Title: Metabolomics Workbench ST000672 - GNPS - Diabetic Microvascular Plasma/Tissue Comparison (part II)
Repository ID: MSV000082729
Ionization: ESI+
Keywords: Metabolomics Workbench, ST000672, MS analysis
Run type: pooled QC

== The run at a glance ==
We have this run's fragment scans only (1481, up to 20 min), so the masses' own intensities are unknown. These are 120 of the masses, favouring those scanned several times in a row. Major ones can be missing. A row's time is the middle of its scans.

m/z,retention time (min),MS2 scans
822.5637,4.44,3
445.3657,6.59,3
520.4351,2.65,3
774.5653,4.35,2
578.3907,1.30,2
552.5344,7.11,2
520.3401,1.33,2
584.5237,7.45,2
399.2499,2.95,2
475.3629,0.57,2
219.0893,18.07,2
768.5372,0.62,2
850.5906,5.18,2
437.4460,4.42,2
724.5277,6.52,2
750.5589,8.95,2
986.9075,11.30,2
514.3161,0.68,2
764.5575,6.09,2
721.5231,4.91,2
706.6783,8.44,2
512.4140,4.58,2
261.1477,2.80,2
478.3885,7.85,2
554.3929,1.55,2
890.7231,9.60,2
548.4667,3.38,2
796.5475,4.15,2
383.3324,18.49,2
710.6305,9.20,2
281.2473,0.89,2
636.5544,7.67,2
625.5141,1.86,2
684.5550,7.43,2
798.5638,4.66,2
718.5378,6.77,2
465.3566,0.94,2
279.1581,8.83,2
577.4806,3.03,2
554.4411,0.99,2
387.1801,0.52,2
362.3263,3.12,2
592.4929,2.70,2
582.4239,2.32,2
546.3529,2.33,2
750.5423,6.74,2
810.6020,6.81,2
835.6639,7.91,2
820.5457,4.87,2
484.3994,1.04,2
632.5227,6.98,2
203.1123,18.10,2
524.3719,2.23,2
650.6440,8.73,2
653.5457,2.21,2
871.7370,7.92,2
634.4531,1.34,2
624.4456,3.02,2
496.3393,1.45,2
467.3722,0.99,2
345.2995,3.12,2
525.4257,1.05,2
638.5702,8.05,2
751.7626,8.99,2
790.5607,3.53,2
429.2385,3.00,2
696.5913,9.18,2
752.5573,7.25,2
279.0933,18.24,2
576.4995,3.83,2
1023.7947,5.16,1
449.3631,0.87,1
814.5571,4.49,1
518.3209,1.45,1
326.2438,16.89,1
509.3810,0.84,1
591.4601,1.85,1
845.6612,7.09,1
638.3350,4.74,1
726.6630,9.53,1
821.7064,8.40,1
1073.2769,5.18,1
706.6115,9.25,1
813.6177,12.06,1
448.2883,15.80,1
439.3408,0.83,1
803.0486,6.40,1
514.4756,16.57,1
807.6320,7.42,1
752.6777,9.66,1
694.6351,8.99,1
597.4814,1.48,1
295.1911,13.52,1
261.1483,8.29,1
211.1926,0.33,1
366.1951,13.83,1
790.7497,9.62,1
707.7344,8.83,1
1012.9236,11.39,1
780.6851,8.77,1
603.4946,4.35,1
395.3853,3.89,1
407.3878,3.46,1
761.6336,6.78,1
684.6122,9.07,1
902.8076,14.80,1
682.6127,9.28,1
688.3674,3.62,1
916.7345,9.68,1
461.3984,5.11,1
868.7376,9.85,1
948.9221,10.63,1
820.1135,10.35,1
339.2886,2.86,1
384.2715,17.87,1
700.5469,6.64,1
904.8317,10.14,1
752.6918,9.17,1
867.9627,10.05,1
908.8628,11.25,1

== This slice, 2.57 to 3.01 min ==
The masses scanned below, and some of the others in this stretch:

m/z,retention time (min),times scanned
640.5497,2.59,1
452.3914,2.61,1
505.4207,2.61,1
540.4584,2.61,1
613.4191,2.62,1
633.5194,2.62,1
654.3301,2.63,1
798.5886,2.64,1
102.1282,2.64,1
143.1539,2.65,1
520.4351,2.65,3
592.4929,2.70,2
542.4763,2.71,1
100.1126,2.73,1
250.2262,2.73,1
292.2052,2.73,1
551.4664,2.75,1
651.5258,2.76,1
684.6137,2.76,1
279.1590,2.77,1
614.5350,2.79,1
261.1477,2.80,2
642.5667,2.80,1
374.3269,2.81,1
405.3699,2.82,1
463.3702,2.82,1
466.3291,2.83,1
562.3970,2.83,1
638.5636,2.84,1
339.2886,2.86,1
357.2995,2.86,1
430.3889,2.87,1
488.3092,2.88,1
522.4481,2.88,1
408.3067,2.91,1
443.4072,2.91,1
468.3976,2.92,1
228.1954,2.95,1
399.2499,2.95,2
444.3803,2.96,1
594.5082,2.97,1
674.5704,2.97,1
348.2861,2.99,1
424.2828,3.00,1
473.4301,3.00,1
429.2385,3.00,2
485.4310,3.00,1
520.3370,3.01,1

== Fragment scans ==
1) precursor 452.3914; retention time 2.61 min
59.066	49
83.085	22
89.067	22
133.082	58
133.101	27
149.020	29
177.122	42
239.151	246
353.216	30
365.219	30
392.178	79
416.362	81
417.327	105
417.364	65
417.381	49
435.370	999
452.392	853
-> Likely formula C24H50O6 ([M+NH4]+, ion C24H54NO6+). A better scan would help confirm this.
Annotated peaks: 452.392 = C24H54NO6+ precursor; 435.370 = C24H51O6+ (loss of NH3)
Ranked candidates for C24H50O6 [M+NH4]+: CCCCCCCCCCCCCCOCCOCCOCCOCCOCCO 0.45; not listed 0.55

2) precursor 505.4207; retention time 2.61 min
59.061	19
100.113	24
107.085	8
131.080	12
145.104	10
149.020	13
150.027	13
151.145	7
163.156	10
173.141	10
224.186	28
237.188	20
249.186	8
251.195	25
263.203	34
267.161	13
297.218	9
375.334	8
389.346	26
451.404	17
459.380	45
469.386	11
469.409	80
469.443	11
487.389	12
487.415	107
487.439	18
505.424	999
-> Tentative composition C32H57O4+. A better scan would help confirm this.

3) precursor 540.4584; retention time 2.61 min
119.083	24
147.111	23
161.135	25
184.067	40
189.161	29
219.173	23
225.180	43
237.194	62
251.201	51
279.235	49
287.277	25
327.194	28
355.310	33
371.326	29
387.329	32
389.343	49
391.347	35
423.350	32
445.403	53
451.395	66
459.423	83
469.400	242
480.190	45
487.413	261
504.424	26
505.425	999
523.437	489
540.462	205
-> Tentative formulas, best first: C32H62NO5+, score 0.16. Mass differences fit H2O + NH3 to 505.425.

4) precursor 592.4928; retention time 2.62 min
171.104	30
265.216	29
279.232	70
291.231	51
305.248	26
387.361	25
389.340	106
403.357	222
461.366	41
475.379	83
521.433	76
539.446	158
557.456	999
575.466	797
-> Likely formula C36H62O5 ([M+NH4]+, ion C36H66NO5+).
Annotated peaks: 575.466 = C36H63O5+ (loss of NH3); 557.456 = C36H61O4+ (loss of H2O + NH3); 539.446 = C36H59O3+ (loss of 2 H2O + NH3); 521.433 = C36H57O2+; 475.379 = C30H51O4+ (loss of C6H15NO); 461.366 = C29H49O4+ (loss of C7H17NO); 403.357 = C27H47O2+ (loss of C9H19NO3); 389.340 = C26H45O2+; 291.231 = C19H31O2+; 279.232 = C18H31O2+

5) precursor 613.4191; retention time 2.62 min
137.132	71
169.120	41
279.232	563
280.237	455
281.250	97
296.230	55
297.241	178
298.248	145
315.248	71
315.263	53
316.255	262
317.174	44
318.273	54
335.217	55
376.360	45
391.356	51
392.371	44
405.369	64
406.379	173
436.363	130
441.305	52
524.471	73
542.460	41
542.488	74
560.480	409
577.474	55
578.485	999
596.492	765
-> Comes out with scan 4, and the two masses fit one molecule, C36H62O5, as [M+NH4]+ there and [M+K]+ here. That would make the ion C36H62KO5+.

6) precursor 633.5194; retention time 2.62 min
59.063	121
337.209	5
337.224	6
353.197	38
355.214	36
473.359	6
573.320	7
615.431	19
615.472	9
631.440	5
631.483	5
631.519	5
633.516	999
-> Composition C38H69N2O5+; not identified further. This ion alone may not settle the call.

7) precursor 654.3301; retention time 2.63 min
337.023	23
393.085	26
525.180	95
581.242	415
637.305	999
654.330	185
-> [M+NH4]+ of C33H50O8P2; best candidate, uncertain: CC(C)(C)c1ccc(OP2(=O)OCC3(CO2)COP(=O)(Oc2ccc(C(C)(C)C)cc2C(C)(C)C)OC3)c(C(C)(C)C)c1.
Annotated peaks: 654.330 = C33H54NO8P2+ precursor; 637.305 = C33H51O8P2+ (loss of NH3); 581.242 = C29H43O8P2+ (loss of C4H11N); 525.180 = C25H35O8P2+ (loss of C8H19N)
Ranked candidates for C33H50O8P2 [M+NH4]+: CC(C)(C)c1ccc(OP2(=O)OCC3(CO2)COP(=O)(Oc2ccc(C(C)(C)C)cc2C(C)(C)C)OC3)c(C(C)(C)C)c1 0.63; not listed 0.37

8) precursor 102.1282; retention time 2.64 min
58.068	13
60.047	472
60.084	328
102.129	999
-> Tentative composition C6H16N+.

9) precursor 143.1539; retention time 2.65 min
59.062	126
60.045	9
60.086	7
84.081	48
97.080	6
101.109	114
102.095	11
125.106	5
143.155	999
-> Tentative composition C8H19N2+. This ion alone may not settle the call.

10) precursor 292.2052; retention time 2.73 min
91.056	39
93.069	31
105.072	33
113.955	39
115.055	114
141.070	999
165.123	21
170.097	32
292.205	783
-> Composition C21H26N+; not identified further. Class: Naphthalenes.
Annotated peaks: 292.205 = C21H26N+ precursor; 141.070 = C11H9+ (loss of C10H17N); 115.055 = C9H7+ (loss of C12H19N)

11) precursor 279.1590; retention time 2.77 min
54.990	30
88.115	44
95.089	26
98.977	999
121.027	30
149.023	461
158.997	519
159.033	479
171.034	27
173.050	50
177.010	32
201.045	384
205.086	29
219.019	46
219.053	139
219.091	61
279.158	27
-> Probably not a sample metabolite as such: calcium adduct ion, CaC10H27N2O4+.

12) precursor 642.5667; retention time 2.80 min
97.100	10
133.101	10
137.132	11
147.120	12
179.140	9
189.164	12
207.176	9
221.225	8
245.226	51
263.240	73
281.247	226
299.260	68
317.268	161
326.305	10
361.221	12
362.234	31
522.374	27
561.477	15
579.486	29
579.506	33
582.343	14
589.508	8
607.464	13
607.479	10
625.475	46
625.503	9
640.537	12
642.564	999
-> Tentative composition C38H76NO6+.
Annotated peaks: 642.564 = C38H76NO6+ precursor; 326.305 = C20H40NO2+; 317.268 = C18H37O4+; 299.260 = C18H35O3+; 281.247 = C18H33O2+; 245.226 = C18H29+; 189.164 = C14H21+; 137.132 = C10H17+; 133.101 = C10H13+; 97.100 = C7H13+
Ranked candidates for C38H72O6 [M+NH4]+: 4,7-di(decanoyloxy)octyl decanoate, CCCCCCCCCC(=O)OCCCC(CCC(C)OC(=O)CCCCCCCCC)OC(=O)CCCCCCCCC 0.07; octyl 9,10-di(hexanoyloxy)octadecanoate, CCCCCCCCOC(=O)CCCCCCCC(OC(=O)CCCCC)C(CCCCCCCC)OC(=O)CCCCC 0.04; not listed 0.89

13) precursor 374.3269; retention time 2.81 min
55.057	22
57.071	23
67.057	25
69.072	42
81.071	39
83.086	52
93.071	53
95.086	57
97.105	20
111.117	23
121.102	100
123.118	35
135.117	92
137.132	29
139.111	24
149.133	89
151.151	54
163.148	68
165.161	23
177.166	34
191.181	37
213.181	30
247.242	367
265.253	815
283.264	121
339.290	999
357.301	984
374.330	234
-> [M+NH4]+ of MG 18:1, C21H40O4.
Annotated peaks: 374.330 = C21H44NO4+ precursor; 357.301 = C21H41O4+ (loss of NH3); 339.290 = C21H39O3+ (loss of H2O + NH3); 283.264 = C18H35O2+ (loss of C3H9NO2); 265.253 = C18H33O+; 247.242 = C18H31+; 163.148 = C12H19+; 149.133 = C11H17+; 135.117 = C10H15+; 121.102 = C9H13+; 95.086 = C7H11+; 93.071 = C7H9+; 83.086 = C6H11+

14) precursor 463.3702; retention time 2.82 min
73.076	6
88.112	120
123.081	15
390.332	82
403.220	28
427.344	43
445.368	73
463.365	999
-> Small ions: 123.081 C8H11O+, 88.112 C5H14N+.

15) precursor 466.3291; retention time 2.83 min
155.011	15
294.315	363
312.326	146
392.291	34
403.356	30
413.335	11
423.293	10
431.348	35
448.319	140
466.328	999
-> Likely formula C23H48NO6P ([M+H]+, ion C23H49NO6P+). Class: Glycerophospholipids.
Annotated peaks: 466.328 = C23H49NO6P+ precursor; 448.319 = C23H47NO5P+ (loss of H2O); 392.291 = C20H43NO4P+ (loss of C3H6O2); 312.326 = C20H42NO+ (loss of C3H7O5P); 294.315 = C20H40N+ (loss of C3H9O6P)

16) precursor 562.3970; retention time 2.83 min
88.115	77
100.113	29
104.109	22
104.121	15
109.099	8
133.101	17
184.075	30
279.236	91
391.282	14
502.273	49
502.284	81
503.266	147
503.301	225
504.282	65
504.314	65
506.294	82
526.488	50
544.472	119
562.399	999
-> Small ions: 133.101 C10H13+, 100.113 C6H14N+.

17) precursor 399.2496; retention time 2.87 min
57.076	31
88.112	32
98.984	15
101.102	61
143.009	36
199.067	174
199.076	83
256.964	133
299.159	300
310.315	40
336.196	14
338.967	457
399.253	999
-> Tentative composition C18H40O7P+.

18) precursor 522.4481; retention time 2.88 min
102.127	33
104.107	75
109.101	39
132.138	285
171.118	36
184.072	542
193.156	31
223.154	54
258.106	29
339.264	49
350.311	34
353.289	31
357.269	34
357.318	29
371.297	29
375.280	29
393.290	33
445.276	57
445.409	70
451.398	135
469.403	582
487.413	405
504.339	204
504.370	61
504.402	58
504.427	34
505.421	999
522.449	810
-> Mass differences fit NH3 to 505.421, H2O + NH3 to 487.413. Small ions: 132.138 C7H18NO+, 104.107 C5H14NO+.

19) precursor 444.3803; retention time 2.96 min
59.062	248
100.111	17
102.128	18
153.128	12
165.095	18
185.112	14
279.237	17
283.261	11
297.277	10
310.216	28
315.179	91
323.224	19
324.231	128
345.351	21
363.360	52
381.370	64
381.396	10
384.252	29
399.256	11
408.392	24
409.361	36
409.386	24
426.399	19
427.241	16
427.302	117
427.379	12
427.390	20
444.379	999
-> Small ions: 102.128 C6H16N+, 100.111 C6H14N+.

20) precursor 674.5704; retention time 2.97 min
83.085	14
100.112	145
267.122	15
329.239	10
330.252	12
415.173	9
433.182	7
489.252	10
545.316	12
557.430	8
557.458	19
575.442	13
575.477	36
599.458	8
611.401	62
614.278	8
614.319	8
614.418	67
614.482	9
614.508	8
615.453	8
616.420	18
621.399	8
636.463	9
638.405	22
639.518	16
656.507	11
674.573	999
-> Tentative composition C42H76NO5+.

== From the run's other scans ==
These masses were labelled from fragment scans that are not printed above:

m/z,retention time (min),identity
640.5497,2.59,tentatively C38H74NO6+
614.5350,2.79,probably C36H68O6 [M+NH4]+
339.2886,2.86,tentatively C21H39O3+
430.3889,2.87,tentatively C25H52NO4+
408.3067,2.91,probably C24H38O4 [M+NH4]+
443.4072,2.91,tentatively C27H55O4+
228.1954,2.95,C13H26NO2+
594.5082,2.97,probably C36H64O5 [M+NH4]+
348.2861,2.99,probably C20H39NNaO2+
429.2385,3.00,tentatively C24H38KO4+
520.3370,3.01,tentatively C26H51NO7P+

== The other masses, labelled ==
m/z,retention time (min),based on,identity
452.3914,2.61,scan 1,probably C24H50O6 [M+NH4]+
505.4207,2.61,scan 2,tentatively C32H57O4+
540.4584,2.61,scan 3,no label
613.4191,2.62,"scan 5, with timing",probably [M+K]+ of the molecule that gives 592.4929 (C36H62O5)
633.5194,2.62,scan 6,probably C38H69N2O5+
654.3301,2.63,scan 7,"tentatively CC(C)(C)c1ccc(OP2(=O)OCC3(CO2)COP(=O)(Oc2ccc(C(C)(C)C)cc2C(C)(C)C)OC3)c(C(C)(C)C)c1, C33H50O8P2 [M+NH4]+, usually a lab contaminant"
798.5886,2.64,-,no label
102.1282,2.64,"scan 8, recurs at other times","tentatively C6H16N+ (perhaps background, or a peak's tail)"
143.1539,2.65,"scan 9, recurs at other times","tentatively C8H19N2+ (perhaps background, or a peak's tail)"
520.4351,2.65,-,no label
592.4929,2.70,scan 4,probably C36H62O5 [M+NH4]+
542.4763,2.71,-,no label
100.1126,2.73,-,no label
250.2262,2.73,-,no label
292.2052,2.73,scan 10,C21H26N+
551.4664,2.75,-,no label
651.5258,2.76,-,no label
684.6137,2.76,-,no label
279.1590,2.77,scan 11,probably a calcium adduct ion
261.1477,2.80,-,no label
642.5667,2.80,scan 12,tentatively C38H76NO6+
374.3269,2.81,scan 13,"MG 18:1, C21H40O4 [M+NH4]+"
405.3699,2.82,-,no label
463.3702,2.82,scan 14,no label
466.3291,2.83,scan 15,probably C23H48NO6P [M+H]+
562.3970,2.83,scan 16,no label
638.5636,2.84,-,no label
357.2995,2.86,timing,probably [M+H]+ of the molecule that gives 374.3269 (MG 18:1)
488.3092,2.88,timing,probably [M+Na]+ of the molecule that gives 466.3291 (C23H48NO6P)
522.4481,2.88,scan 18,no label
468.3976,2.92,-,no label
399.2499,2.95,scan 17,tentatively C18H40O7P+
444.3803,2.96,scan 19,no label
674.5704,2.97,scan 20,tentatively C42H76NO5+
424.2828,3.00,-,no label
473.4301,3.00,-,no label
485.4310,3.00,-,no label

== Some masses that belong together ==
- At 2.70 min, 2 masses probably come from one molecule, C36H62O5: 592.4929 [M+NH4]+ and 613.4191 [M+K]+.
- At 2.81 min, 2 masses probably come from one molecule, MG 18:1 (C21H40O4): 374.3269 [M+NH4]+ and 357.2995 [M+H]+.
- At 2.83 min, 2 masses probably come from one molecule, C23H48NO6P: 466.3291 [M+H]+ and 488.3092 [M+Na]+.